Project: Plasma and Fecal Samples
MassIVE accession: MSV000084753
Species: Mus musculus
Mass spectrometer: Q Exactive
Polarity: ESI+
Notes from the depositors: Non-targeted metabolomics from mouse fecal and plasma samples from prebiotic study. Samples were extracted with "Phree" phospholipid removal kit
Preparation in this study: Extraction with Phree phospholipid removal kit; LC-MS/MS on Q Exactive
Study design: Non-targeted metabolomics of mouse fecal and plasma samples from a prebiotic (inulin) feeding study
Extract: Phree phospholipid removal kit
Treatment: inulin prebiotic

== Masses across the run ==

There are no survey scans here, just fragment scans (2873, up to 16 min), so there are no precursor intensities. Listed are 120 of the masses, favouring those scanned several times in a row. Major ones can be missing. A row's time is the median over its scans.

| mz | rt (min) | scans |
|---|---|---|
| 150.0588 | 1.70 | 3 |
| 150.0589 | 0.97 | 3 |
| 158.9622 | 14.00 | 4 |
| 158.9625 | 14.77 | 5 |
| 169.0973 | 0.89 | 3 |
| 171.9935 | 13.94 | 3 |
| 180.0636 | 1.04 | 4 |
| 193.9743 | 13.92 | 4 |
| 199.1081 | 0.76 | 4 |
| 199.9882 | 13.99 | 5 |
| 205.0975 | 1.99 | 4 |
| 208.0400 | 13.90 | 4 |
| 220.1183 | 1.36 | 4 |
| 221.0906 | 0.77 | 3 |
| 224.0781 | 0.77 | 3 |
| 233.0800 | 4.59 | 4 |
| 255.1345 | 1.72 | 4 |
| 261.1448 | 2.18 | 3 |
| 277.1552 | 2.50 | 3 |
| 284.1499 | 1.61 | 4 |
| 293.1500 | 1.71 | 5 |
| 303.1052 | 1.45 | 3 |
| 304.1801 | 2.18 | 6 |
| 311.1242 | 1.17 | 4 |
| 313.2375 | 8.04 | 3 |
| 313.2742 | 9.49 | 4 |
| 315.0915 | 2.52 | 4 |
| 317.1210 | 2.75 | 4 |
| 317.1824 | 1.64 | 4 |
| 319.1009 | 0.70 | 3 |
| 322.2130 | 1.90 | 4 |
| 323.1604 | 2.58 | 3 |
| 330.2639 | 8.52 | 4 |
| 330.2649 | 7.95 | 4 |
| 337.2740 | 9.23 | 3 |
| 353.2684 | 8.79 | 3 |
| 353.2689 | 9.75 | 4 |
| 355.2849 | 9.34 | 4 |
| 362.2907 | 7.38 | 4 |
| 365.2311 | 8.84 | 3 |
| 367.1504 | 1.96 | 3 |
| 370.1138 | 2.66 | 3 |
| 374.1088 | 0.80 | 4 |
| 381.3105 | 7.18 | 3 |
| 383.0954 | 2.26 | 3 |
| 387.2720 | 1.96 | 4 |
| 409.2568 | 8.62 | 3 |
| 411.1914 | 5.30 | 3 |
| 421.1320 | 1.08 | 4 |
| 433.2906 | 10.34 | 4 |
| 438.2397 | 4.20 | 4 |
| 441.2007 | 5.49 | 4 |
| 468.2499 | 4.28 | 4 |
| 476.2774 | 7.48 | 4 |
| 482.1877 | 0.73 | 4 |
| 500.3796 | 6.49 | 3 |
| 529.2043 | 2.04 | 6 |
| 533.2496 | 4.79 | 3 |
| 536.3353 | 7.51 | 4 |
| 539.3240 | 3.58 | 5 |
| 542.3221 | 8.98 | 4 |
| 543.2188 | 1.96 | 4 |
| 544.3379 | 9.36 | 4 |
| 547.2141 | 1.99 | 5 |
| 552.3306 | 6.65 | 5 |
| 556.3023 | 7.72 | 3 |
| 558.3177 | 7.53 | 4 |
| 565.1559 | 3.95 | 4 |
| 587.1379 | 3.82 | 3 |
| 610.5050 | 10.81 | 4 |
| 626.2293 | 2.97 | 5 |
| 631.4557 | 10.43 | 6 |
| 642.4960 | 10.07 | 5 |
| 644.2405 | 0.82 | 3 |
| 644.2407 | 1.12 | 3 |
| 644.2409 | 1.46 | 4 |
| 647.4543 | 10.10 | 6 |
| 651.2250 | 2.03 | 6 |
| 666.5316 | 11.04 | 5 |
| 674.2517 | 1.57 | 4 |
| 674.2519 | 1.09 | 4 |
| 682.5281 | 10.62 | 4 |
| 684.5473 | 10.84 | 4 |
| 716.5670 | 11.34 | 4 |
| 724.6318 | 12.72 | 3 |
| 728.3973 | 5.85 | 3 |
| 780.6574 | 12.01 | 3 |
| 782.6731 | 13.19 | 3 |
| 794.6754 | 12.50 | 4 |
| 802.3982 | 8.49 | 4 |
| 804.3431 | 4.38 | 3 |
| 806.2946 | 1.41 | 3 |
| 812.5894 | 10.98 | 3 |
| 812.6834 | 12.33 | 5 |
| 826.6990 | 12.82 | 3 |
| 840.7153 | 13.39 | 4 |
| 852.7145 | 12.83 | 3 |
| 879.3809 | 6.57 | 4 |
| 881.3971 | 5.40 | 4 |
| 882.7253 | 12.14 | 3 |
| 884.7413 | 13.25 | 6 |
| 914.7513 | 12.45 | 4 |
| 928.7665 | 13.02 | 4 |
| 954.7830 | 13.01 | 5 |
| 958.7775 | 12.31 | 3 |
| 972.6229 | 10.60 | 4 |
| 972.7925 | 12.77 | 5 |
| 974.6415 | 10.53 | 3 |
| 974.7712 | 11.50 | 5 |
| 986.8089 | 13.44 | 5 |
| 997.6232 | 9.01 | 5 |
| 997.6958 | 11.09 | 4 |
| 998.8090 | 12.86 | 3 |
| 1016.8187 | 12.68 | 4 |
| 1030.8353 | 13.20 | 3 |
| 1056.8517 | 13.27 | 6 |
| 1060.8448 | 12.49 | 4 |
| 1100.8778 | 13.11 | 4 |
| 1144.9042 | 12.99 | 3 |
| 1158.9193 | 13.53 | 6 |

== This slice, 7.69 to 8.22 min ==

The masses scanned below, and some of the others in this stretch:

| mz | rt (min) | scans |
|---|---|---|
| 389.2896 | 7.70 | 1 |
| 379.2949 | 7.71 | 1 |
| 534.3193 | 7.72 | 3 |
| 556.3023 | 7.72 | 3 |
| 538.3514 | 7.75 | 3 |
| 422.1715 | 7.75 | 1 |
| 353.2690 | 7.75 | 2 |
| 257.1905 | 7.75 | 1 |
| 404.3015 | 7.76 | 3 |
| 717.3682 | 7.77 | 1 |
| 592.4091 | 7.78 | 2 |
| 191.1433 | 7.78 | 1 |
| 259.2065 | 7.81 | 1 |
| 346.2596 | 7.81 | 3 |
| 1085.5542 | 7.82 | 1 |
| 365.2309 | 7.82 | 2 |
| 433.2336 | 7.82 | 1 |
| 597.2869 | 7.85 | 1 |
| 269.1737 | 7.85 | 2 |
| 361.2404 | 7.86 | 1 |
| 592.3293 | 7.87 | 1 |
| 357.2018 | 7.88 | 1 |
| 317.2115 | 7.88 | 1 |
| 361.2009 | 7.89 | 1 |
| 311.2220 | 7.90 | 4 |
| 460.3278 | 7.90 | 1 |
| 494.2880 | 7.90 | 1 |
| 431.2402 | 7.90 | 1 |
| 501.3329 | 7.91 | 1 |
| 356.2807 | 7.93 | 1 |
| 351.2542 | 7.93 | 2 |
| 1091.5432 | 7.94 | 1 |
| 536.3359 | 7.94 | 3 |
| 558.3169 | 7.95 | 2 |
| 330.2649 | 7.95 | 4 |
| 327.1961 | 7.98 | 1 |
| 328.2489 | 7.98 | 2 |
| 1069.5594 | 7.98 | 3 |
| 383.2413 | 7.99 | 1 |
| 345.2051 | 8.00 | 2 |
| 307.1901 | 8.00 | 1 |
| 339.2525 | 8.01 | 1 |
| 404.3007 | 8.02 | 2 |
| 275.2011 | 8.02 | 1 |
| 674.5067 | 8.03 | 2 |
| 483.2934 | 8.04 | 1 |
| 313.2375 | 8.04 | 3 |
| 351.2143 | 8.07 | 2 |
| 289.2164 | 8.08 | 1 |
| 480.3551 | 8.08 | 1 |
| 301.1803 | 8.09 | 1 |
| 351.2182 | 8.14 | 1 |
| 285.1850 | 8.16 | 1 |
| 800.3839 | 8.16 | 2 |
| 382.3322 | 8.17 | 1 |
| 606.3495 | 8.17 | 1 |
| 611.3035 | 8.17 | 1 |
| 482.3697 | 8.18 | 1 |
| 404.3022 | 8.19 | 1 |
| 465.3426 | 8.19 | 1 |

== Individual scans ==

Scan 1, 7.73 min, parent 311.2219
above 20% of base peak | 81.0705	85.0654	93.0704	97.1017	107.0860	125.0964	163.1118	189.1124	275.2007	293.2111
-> Composition C18H31O4+; not identified further. Estimated probability 1.00.
Peak assignments: 293.2111 = C18H29O3+ (loss of H2O); 275.2007 = C18H27O2+ (loss of 2 H2O); 189.1124 = C9H17O4+; 163.1118 = C11H15O+; 125.0964 = C8H13O+; 107.0860 = C8H11+; 97.1017 = C7H13+; 93.0704 = C7H9+; 85.0654 = C5H9O+; 81.0705 = C6H9+

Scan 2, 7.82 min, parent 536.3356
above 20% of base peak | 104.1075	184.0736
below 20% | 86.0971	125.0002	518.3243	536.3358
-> A weak lead: LPC 18:2;O, C26H50NO8P, [M+H]+. Estimated probability 0.95.
Peak assignments: 536.3358 = C26H51NO8P+ precursor; 518.3243 = C26H49NO7P+ (loss of H2O); 184.0736 = C5H15NO4P+; 125.0002 = C2H6O4P+; 104.1075 = C5H14NO+; 86.0971 = C5H12N+

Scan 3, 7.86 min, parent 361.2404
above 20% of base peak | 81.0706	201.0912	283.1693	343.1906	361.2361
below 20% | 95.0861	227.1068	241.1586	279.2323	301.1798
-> Low-mass fragments fit 95.0861 C7H11+, 81.0706 C6H9+.

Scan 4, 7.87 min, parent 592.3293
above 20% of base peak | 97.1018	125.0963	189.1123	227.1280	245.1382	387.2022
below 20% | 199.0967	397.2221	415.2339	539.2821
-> Best ion formula, uncertain: C28H50NO12+.
Peak assignments: 415.2339 = C21H35O8+; 397.2221 = C21H33O7+; 387.2022 = C19H31O8+; 245.1382 = C12H21O5+; 227.1280 = C12H19O4+; 199.0967 = C10H15O4+; 189.1123 = C9H17O4+; 125.0963 = C8H13O+; 97.1018 = C7H13+

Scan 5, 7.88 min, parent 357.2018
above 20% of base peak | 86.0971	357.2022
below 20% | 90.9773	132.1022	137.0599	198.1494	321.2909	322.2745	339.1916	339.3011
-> Best ion formula, uncertain: C17H29N2O6+. This spectrum alone may not be enough to confirm it. Estimated probability 0.56.
Peak assignments: 357.2022 = C17H29N2O6+ precursor; 339.1916 = C17H27N2O5+ (loss of H2O); 198.1494 = C11H20NO2+; 137.0599 = C8H9O2+; 132.1022 = C6H14NO2+; 86.0971 = C5H12N+

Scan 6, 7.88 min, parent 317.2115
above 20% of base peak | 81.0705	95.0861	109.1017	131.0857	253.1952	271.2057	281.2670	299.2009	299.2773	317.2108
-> Composition C20H29O3+; not identified further. Estimated probability 1.00.
Peak assignments: 317.2108 = C20H29O3+ precursor; 299.2009 = C20H27O2+ (loss of H2O); 271.2057 = C19H27O+ (loss of CH2O2); 253.1952 = C19H25+ (loss of CH2O2 + H2O); 131.0857 = C10H11+; 109.1017 = C8H13+; 95.0861 = C7H11+; 81.0705 = C6H9+

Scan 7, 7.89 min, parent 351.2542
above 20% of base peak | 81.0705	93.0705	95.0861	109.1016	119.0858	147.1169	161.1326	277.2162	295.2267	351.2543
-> Likely formula C21H34O4 ([M+H]+, ion C21H35O4+). Estimated probability 0.74.
Peak assignments: 351.2543 = C21H35O4+ precursor; 295.2267 = C18H31O3+ (loss of C3H4O); 277.2162 = C18H29O2+ (loss of C3H6O2); 161.1326 = C12H17+; 147.1169 = C11H15+; 119.0858 = C9H11+; 109.1016 = C8H13+; 95.0861 = C7H11+; 93.0705 = C7H9+; 81.0705 = C6H9+

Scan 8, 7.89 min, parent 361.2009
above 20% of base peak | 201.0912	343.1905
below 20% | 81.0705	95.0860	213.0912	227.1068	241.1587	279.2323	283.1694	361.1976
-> Composition C21H29O5+; not identified further. Estimated probability 1.00. Class: Prenol lipids.
Peak assignments: 361.1976 = C21H29O5+ precursor; 343.1905 = C21H27O4+ (loss of H2O); 283.1694 = C19H23O2+ (loss of C2H6O3); 241.1587 = C17H21O+; 227.1068 = C15H15O2+; 213.0912 = C14H13O2+; 201.0912 = C13H13O2+; 95.0860 = C7H11+; 81.0705 = C6H9+

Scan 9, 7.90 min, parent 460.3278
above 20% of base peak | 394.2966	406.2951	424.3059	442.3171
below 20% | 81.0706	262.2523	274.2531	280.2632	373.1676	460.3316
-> Composition C24H46NO7+; not identified further. Estimated probability 0.96.
Peak assignments: 460.3316 = C24H46NO7+ precursor; 442.3171 = C24H44NO6+ (loss of H2O); 424.3059 = C24H42NO5+ (loss of 2 H2O); 406.2951 = C24H40NO4+ (loss of 3 H2O); 394.2966 = C23H40NO4+; 280.2632 = C18H34NO+; 262.2523 = C18H32N+; 81.0706 = C6H9+

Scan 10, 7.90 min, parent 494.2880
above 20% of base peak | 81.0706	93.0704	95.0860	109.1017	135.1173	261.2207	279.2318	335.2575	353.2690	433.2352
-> Likely formula C23H44NO8P ([M+H]+, ion C23H45NO8P+). Estimated probability 0.94. Class: Glycerophospholipids.
Peak assignments: 433.2352 = C21H38O7P+ (loss of C2H7NO); 353.2690 = C21H37O4+; 335.2575 = C21H35O3+; 279.2318 = C18H31O2+; 261.2207 = C18H29O+; 135.1173 = C10H15+; 109.1017 = C8H13+; 95.0860 = C7H11+; 93.0704 = C7H9+; 81.0706 = C6H9+

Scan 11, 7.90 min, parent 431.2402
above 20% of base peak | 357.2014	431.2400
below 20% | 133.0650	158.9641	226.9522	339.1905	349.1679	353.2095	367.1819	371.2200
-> Best ion formula, uncertain: C23H36NaO6+.

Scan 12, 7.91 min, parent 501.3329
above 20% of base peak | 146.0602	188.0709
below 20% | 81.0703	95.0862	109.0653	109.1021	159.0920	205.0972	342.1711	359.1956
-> Likely formula C29H44N2O5 ([M+H]+, ion C29H45N2O5+). Estimated probability 0.96.
Ranked candidates for C29H44N2O5 [M+H]+: O=C(CCCCCCCC1OC1CCCCCCCCO)NC(Cc1c[nH]c2ccccc12)C(=O)O (in silico) 6%; O=C(O)CCCCCCCCCCCCCCCCC(=O)NC(Cc1c[nH]c2ccccc12)C(=O)O (in silico) 5%; none of these 89%
Peak assignments: 359.1956 = C20H27N2O4+; 342.1711 = C20H24NO4+; 205.0972 = C11H13N2O2+; 188.0709 = C11H10NO2+; 159.0920 = C10H11N2+; 146.0602 = C9H8NO+; 109.1021 = C8H13+; 109.0653 = C7H9O+; 95.0862 = C7H11+; 81.0703 = C6H9+

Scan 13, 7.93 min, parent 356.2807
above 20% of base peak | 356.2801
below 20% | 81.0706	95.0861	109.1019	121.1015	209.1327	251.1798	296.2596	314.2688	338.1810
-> Composition C20H38NO4+; not identified further. Estimated probability 0.99.
Peak assignments: 356.2801 = C20H38NO4+ precursor; 314.2688 = C18H36NO3+ (loss of C2H2O); 296.2596 = C18H34NO2+ (loss of C2H4O2); 121.1015 = C9H13+; 109.1019 = C8H13+; 95.0861 = C7H11+; 81.0706 = C6H9+

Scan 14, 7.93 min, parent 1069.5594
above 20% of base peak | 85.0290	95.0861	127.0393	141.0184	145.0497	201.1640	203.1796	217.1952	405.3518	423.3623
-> [M+H]+ of C54H84O21; probably Soyasaponin bg, CC1=C(O)C(=O)CC(OC2CC(C)(C)CC3C4=CCC5C6(C)CCC(OC7OC(C(=O)O)C(O)C(O)C7OC7OC(CO)C(O)C(O)C7OC7OC(C)C(O)C(O)C7O)C(C)(CO)C6CCC5(C)C4(C)CCC23C)O1 or a near isomer. Estimated probability 0.89.
Ranked candidates: Soyasaponin bg, CC1=C(O)C(=O)CC(OC2CC(C)(C)CC3C4=CCC5C6(C)CCC(OC7OC(C(=O)O)C(O)C(O)C7OC7OC(CO)C(O)C(O)C7OC7OC(C)C(O)C(O)C7O)C(C)(CO)C6CCC5(C)C4(C)CCC23C)O1 as [M+H]+ 21%; Primulic acid, CC1OC(OC2C(OC3CCC4(C)C(CCC5(C)C4CC=C4C6CC(C)(C)CCC6(CO)C(O)CC45C)C3(C)C)OC(C(=O)O)C(OC3OC(COC4OC(CO)C(O)C(O)C4O)C(O)C(O)C3O)C2O)C(O)C(O)C1O as [M+H-2H2O]+ 3%; none of these 76%
Peak assignments: 423.3623 = C30H47O+; 405.3518 = C30H45+; 217.1952 = C16H25+; 203.1796 = C15H23+; 201.1640 = C15H21+; 145.0497 = C6H9O4+; 141.0184 = C6H5O4+; 127.0393 = C6H7O3+; 95.0861 = C7H11+; 85.0290 = C4H5O2+

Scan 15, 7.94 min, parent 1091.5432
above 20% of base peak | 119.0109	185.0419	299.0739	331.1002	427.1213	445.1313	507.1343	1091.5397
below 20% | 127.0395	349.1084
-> Comes out with scan 14, and the two masses fit one molecule, C54H84O21, as [M+H]+ there and [M+Na]+ here. [M+Na]+ of C54H84O21; probably Soyasaponin bg, CC1=C(O)C(=O)CC(OC2CC(C)(C)CC3C4=CCC5C6(C)CCC(OC7OC(C(=O)O)C(O)C(O)C7OC7OC(CO)C(O)C(O)C7OC7OC(C)C(O)C(O)C7O)C(C)(CO)C6CCC5(C)C4(C)CCC23C)O1 or a near isomer. Estimated probability 0.84. Class: Prenol lipids.
Ranked candidates for C54H84O21 [M+Na]+: Soyasaponin bg, CC1=C(O)C(=O)CC(OC2CC(C)(C)CC3C4=CCC5C6(C)CCC(OC7OC(C(=O)O)C(O)C(O)C7OC7OC(CO)C(O)C(O)C7OC7OC(C)C(O)C(O)C7O)C(C)(CO)C6CCC5(C)C4(C)CCC23C)O1 45%; none of these 55%
Peak assignments: 1091.5397 = C54H84NaO21+ precursor; 427.1213 = C17H24NaO11+; 349.1084 = C21H17O5+; 331.1002 = C12H20NaO9+; 299.0739 = C11H16NaO8+; 185.0419 = C6H10NaO5+; 127.0395 = C6H7O3+; 119.0109 = C5H4NaO2+

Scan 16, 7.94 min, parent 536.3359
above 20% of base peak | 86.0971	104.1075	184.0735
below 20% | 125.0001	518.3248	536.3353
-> A weak lead: LPC 18:2;O, C26H50NO8P, [M+H]+. Estimated probability 0.95.
Peak assignments: 536.3353 = C26H51NO8P+ precursor; 518.3248 = C26H49NO7P+ (loss of H2O); 184.0735 = C5H15NO4P+; 125.0001 = C2H6O4P+; 104.1075 = C5H14NO+; 86.0971 = C5H12N+

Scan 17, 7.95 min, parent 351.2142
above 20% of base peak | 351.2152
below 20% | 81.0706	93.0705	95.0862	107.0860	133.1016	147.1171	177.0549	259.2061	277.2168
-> Likely formula C18H32O5 ([M+Na]+, ion C18H32NaO5+). Another ion of the same compound would help confirm this. Estimated probability 0.81.
Peak assignments: 351.2152 = C18H32NaO5+ precursor; 277.2168 = C18H29O2+; 259.2061 = C18H27O+; 147.1171 = C11H15+; 133.1016 = C10H13+; 107.0860 = C8H11+; 95.0862 = C7H11+; 93.0705 = C7H9+; 81.0706 = C6H9+

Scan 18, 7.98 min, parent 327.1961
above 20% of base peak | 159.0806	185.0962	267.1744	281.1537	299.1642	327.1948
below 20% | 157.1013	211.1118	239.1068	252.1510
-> Composition C21H27O3+; not identified further. Estimated probability 1.00.
Peak assignments: 327.1948 = C21H27O3+ precursor; 299.1642 = C19H23O3+ (loss of C2H4); 281.1537 = C19H21O2+ (loss of C2H6O); 267.1744 = C19H23O+ (loss of C2H4O2); 252.1510 = C18H20O+•; 239.1068 = C16H15O2+ (loss of C5H12O); 211.1118 = C15H15O+; 185.0962 = C13H13O+; 159.0806 = C11H11O+; 157.1013 = C12H13+

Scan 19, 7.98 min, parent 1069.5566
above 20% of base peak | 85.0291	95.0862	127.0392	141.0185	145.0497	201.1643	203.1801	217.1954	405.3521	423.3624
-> [M+H]+ of C54H84O21; probably Soyasaponin bg, CC1=C(O)C(=O)CC(OC2CC(C)(C)CC3C4=CCC5C6(C)CCC(OC7OC(C(=O)O)C(O)C(O)C7OC7OC(CO)C(O)C(O)C7OC7OC(C)C(O)C(O)C7O)C(C)(CO)C6CCC5(C)C4(C)CCC23C)O1 or a near isomer. Estimated probability 0.90.
Ranked candidates: Soyasaponin bg, CC1=C(O)C(=O)CC(OC2CC(C)(C)CC3C4=CCC5C6(C)CCC(OC7OC(C(=O)O)C(O)C(O)C7OC7OC(CO)C(O)C(O)C7OC7OC(C)C(O)C(O)C7O)C(C)(CO)C6CCC5(C)C4(C)CCC23C)O1 as [M+H]+ 21%; Primulic acid, CC1OC(OC2C(OC3CCC4(C)C(CCC5(C)C4CC=C4C6CC(C)(C)CCC6(CO)C(O)CC45C)C3(C)C)OC(C(=O)O)C(OC3OC(COC4OC(CO)C(O)C(O)C4O)C(O)C(O)C3O)C2O)C(O)C(O)C1O as [M+H-2H2O]+ 3%; none of these 76%
Peak assignments: 423.3624 = C30H47O+; 405.3521 = C30H45+; 217.1954 = C16H25+; 203.1801 = C15H23+; 201.1643 = C15H21+; 145.0497 = C6H9O4+; 141.0185 = C6H5O4+; 127.0392 = C6H7O3+; 95.0862 = C7H11+; 85.0291 = C4H5O2+

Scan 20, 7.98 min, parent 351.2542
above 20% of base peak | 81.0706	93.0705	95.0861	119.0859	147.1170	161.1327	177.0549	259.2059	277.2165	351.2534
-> A weak lead: MG 18:3;O, C21H36O5, [M+H-H2O]+. Estimated probability 0.62.
Peak assignments: 351.2534 = C21H35O4+ precursor; 277.2165 = C18H29O2+ (loss of C3H6O2); 259.2059 = C18H27O+ (loss of C3H8O3); 177.0549 = C10H9O3+; 161.1327 = C12H17+; 147.1170 = C11H15+; 119.0859 = C9H11+; 95.0861 = C7H11+; 93.0705 = C7H9+; 81.0706 = C6H9+

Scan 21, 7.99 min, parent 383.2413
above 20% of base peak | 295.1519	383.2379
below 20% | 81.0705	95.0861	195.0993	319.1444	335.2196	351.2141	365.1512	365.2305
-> Losses from the precursor: H2O to 365.2305. Low-mass fragments fit 95.0861 C7H11+, 81.0705 C6H9+. Formula candidates: C19H36NaO6+, score 0.29.

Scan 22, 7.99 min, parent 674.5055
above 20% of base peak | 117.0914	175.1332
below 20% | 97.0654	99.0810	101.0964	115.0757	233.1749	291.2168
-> Likely PPG (11), CC(O)COC(C)COC(C)COC(C)COC(C)COC(C)COC(C)COC(C)COC(C)COC(C)COC(C)CO (C33H68O12, [M+NH4]+). Estimated probability 0.71.
Ranked candidates for C33H68O12 [M+NH4]+: PPG (11), CC(O)COC(C)COC(C)COC(C)COC(C)COC(C)COC(C)COC(C)COC(C)COC(C)COC(C)CO 71%; none of these 29%
Peak assignments: 233.1749 = C12H25O4+; 175.1332 = C9H19O3+; 117.0914 = C6H13O2+; 115.0757 = C6H11O2+; 101.0964 = C6H13O+

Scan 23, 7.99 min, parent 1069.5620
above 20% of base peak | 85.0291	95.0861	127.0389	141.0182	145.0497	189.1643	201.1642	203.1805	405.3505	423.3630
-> [M+H]+ of C54H84O21; probably Soyasaponin bg, CC1=C(O)C(=O)CC(OC2CC(C)(C)CC3C4=CCC5C6(C)CCC(OC7OC(C(=O)O)C(O)C(O)C7OC7OC(CO)C(O)C(O)C7OC7OC(C)C(O)C(O)C7O)C(C)(CO)C6CCC5(C)C4(C)CCC23C)O1 or a near isomer. Estimated probability 0.89.
Ranked candidates: Soyasaponin bg, CC1=C(O)C(=O)CC(OC2CC(C)(C)CC3C4=CCC5C6(C)CCC(OC7OC(C(=O)O)C(O)C(O)C7OC7OC(CO)C(O)C(O)C7OC7OC(C)C(O)C(O)C7O)C(C)(CO)C6CCC5(C)C4(C)CCC23C)O1 as [M+H]+ 21%; Primulic acid, CC1OC(OC2C(OC3CCC4(C)C(CCC5(C)C4CC=C4C6CC(C)(C)CCC6(CO)C(O)CC45C)C3(C)C)OC(C(=O)O)C(OC3OC(COC4OC(CO)C(O)C(O)C4O)C(O)C(O)C3O)C2O)C(O)C(O)C1O as [M+H-2H2O]+ 3%; none of these 76%
Peak assignments: 423.3630 = C30H47O+; 203.1805 = C15H23+; 201.1642 = C15H21+; 189.1643 = C14H21+; 145.0497 = C6H9O4+; 141.0182 = C6H5O4+; 127.0389 = C6H7O3+; 95.0861 = C7H11+; 85.0291 = C4H5O2+

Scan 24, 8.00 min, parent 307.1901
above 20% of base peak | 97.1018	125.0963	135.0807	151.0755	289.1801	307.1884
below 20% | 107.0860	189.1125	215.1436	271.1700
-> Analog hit: FA 18:2;O3 | [M+H-2H2O]+ | delta +13.9793 | +O -H2. Ion formula C18H27O4+. Treat the relationship as a lead only.
Peak assignments: 307.1884 = C18H27O4+ precursor; 289.1801 = C18H25O3+ (loss of H2O); 271.1700 = C18H23O2+ (loss of 2 H2O); 189.1125 = C9H17O4+; 151.0755 = C9H11O2+; 135.0807 = C9H11O+; 125.0963 = C8H13O+; 107.0860 = C8H11+; 97.1018 = C7H13+

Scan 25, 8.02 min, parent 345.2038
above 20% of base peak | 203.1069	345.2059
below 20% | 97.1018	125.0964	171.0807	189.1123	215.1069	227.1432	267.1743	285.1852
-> Best ion formula, uncertain: C19H30NaO4+. Another ion of the same compound would help confirm this. Estimated probability 0.80.
Peak assignments: 345.2059 = C19H30NaO4+ precursor; 285.1852 = C19H25O2+; 227.1432 = C16H19O+; 203.1069 = C13H15O2+; 189.1123 = C9H17O4+; 171.0807 = C12H11O+; 125.0964 = C8H13O+; 97.1018 = C7H13+

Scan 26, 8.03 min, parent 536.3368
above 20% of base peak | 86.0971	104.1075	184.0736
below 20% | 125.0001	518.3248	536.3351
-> A weak lead: LPC 18:2;O, C26H50NO8P, [M+H]+. Estimated probability 0.95.
Peak assignments: 536.3351 = C26H51NO8P+ precursor; 518.3248 = C26H49NO7P+ (loss of H2O); 184.0736 = C5H15NO4P+; 125.0001 = C2H6O4P+; 104.1075 = C5H14NO+; 86.0971 = C5H12N+

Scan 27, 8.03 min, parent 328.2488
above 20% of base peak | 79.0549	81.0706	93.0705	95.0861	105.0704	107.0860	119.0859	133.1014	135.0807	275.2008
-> Composition C18H34NO4+; not identified further. Estimated probability 1.00.
Peak assignments: 275.2008 = C18H27O2+ (loss of 2 H2O + NH3); 135.0807 = C9H11O+; 133.1014 = C10H13+; 119.0859 = C9H11+; 107.0860 = C8H11+; 105.0704 = C8H9+; 95.0861 = C7H11+; 93.0705 = C7H9+; 81.0706 = C6H9+; 79.0549 = C6H7+

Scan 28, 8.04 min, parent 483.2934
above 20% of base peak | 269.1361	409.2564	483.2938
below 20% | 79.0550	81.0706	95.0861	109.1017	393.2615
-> Formula candidates: C24H44NaO8+, score 0.57; C21H43N2O10+, score 0.14. The first would be C24H44O8 as [M+Na]+. Assuming C24H44NaO8+: fragments: 409.2564 C21H38NaO6+, 393.2615 C21H38NaO5+, 269.1361 C12H22NaO5+, 95.0861 C7H11+, 81.0706 C6H9+.

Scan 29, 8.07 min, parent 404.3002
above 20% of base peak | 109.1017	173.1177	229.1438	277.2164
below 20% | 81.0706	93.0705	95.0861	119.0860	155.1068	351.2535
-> Likely formula C21H38O6 ([M+NH4]+, ion C21H42NO6+). Estimated probability 0.95.
Peak assignments: 351.2535 = C21H35O4+ (loss of 2 H2O + NH3); 277.2164 = C18H29O2+; 229.1438 = C12H21O4+; 173.1177 = C9H17O3+; 155.1068 = C9H15O2+; 119.0860 = C9H11+; 109.1017 = C8H13+; 95.0861 = C7H11+; 93.0705 = C7H9+; 81.0706 = C6H9+

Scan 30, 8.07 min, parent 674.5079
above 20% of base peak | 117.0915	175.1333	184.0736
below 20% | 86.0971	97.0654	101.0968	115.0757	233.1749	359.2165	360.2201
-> Tentatively PPG (11), CC(O)COC(C)COC(C)COC(C)COC(C)COC(C)COC(C)COC(C)COC(C)COC(C)COC(C)CO (C33H68O12, [M+NH4]+). Estimated probability 0.69.
Ranked candidates for C33H68O12 [M+NH4]+: PPG (11), CC(O)COC(C)COC(C)COC(C)COC(C)COC(C)COC(C)COC(C)COC(C)COC(C)COC(C)CO 69%; none of these 31%
Peak assignments: 233.1749 = C12H25O4+; 175.1333 = C9H19O3+; 117.0915 = C6H13O2+; 115.0757 = C6H11O2+; 101.0968 = C6H13O+; 97.0654 = C6H9O+

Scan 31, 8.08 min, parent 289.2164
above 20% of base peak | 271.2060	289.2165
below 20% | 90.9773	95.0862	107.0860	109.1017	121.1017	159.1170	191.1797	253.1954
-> Composition C19H29O2+; not identified further. Estimated probability 1.00.
Peak assignments: 289.2165 = C19H29O2+ precursor; 271.2060 = C19H27O+ (loss of H2O); 253.1954 = C19H25+ (loss of 2 H2O); 191.1797 = C14H23+ (loss of C5H6O2); 159.1170 = C12H15+; 121.1017 = C9H13+; 109.1017 = C8H13+; 107.0860 = C8H11+; 95.0862 = C7H11+

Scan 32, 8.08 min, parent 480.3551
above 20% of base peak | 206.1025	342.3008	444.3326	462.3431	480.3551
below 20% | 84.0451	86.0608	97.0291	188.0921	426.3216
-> Likely formula C24H49NO8 ([M+H]+, ion C24H50NO8+). Estimated probability 0.97.
Peak assignments: 480.3551 = C24H50NO8+ precursor; 462.3431 = C24H48NO7+ (loss of H2O); 444.3326 = C24H46NO6+ (loss of 2 H2O); 426.3216 = C24H44NO5+ (loss of 3 H2O); 342.3008 = C20H40NO3+; 206.1025 = C8H16NO5+; 188.0921 = C8H14NO4+; 97.0291 = C5H5O2+; 86.0608 = C4H8NO+; 84.0451 = C4H6NO+

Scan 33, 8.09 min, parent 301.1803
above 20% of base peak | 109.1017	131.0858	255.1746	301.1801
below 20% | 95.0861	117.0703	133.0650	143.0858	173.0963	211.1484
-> Composition C19H25O3+; not identified further. Estimated probability 1.00.
Peak assignments: 301.1801 = C19H25O3+ precursor; 255.1746 = C18H23O+ (loss of CH2O2); 211.1484 = C16H19+ (loss of C3H6O3); 173.0963 = C12H13O+; 143.0858 = C11H11+; 133.0650 = C9H9O+; 131.0858 = C10H11+; 117.0703 = C9H9+; 109.1017 = C8H13+; 95.0861 = C7H11+

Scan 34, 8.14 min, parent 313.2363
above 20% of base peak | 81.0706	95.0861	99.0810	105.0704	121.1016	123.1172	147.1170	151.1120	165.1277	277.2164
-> Composition C18H33O4+; not identified further. Estimated probability 1.00.
Peak assignments: 277.2164 = C18H29O2+ (loss of 2 H2O); 165.1277 = C11H17O+; 151.1120 = C10H15O+; 147.1170 = C11H15+; 123.1172 = C9H15+; 121.1016 = C9H13+; 105.0704 = C8H9+; 99.0810 = C6H11O+; 95.0861 = C7H11+; 81.0706 = C6H9+

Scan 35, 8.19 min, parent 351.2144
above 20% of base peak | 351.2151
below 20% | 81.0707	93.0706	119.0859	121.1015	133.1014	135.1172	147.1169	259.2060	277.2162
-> Best ion formula, uncertain: C18H32NaO5+. This spectrum alone may not be enough to confirm it. Estimated probability 0.66.
Peak assignments: 351.2151 = C18H32NaO5+ precursor; 277.2162 = C18H29O2+; 259.2060 = C18H27O+; 147.1169 = C11H15+; 135.1172 = C10H15+; 133.1014 = C10H13+; 121.1015 = C9H13+; 119.0859 = C9H11+; 93.0706 = C7H9+; 81.0707 = C6H9+

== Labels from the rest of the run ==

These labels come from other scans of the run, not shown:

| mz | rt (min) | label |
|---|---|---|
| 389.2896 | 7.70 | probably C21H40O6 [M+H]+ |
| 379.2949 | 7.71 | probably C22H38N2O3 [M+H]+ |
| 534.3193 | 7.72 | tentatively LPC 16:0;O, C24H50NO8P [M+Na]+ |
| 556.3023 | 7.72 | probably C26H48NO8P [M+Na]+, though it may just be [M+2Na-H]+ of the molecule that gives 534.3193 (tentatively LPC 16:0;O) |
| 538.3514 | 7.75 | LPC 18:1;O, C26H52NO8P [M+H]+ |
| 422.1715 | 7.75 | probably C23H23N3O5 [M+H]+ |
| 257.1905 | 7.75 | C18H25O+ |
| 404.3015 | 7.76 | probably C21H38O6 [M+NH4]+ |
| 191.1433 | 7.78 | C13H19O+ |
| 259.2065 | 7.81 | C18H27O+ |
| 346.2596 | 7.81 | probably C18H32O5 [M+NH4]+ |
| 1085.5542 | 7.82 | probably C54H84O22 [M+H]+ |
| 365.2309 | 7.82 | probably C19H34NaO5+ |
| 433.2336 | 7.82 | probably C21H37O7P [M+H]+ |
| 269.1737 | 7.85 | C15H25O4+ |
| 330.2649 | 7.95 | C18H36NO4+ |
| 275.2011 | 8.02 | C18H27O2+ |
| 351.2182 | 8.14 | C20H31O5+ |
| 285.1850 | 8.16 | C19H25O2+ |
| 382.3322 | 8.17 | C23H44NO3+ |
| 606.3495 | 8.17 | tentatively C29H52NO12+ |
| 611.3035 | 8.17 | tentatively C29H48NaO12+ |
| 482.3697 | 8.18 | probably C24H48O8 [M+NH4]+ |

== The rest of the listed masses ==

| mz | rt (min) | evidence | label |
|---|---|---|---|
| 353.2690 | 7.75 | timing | probably [M+H-2H2O]+ of the molecule that gives 389.2896 (C21H40O6) |
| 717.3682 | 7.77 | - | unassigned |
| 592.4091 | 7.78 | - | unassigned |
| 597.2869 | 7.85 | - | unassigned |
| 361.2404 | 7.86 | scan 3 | unassigned |
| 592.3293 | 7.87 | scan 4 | tentatively C28H50NO12+ |
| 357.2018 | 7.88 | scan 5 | tentatively C17H29N2O6+ |
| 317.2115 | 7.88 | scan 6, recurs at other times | C20H29O3+ (perhaps background, or a peak's tail) |
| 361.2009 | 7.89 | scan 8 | C21H29O5+ |
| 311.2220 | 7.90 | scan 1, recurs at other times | C18H31O4+ (perhaps background, or a peak's tail) |
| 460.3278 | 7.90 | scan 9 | C24H46NO7+ |
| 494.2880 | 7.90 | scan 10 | probably C23H44NO8P [M+H]+ |
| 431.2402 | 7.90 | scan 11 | tentatively C23H36NaO6+ |
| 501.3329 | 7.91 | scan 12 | probably C29H44N2O5 [M+H]+ |
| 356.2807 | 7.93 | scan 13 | C20H38NO4+ |
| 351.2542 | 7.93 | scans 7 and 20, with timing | tentatively MG 18:3;O, C21H36O5 [M+H-H2O]+, though it may just be [M+H-2H2O]+ of the molecule that gives 404.3007 (C21H38O6) |
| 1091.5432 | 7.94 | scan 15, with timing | probably [M+Na]+ of the molecule that gives 1069.5594 (likely Soyasaponin bg or an isomer) |
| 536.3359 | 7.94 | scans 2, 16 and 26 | tentatively LPC 18:2;O, C26H50NO8P [M+H]+ |
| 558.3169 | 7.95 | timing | probably [M+Na]+ of the molecule that gives 536.3359 (tentatively LPC 18:2;O) |
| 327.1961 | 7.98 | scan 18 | C21H27O3+ |
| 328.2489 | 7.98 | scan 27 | C18H34NO4+ |
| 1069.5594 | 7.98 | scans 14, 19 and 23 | likely Soyasaponin bg or an isomer, C54H84O21 [M+H]+ |
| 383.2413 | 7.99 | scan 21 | unassigned |
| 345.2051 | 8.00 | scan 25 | tentatively C19H30NaO4+ |
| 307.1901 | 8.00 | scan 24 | C18H27O4+ |
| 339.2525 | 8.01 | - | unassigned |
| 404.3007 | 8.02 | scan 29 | probably C21H38O6 [M+NH4]+ |
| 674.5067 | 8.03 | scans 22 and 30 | likely PPG (11), C33H68O12 [M+NH4]+, usually a lab contaminant |
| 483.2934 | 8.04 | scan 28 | unassigned |
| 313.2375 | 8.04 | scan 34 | C18H33O4+ |
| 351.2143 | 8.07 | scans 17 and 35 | probably C18H32O5 [M+Na]+ |
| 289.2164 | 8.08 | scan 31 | C19H29O2+ |
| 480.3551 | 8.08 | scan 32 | probably C24H49NO8 [M+H]+ |
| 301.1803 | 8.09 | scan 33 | C19H25O3+ |
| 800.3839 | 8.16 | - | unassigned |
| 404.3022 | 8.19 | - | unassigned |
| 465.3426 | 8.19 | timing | probably [M+H]+ of the molecule that gives 482.3697 (C24H48O8) |

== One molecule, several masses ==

- At 7.70 min, 2 masses probably come from one molecule, C21H40O6: 389.2896 [M+H]+ and 353.2690 [M+H-2H2O]+.
- At 7.94 min, 2 masses probably come from one molecule, tentatively LPC 18:2;O (C26H50NO8P): 536.3359 [M+H]+ and 558.3169 [M+Na]+.
- At 7.98 min, 2 masses probably come from one molecule, likely Soyasaponin bg or an isomer (C54H84O21): 1069.5594 [M+H]+ and 1091.5432 [M+Na]+.
- At 8.18 min, 2 masses probably come from one molecule, C24H48O8: 482.3697 [M+NH4]+ and 465.3426 [M+H]+.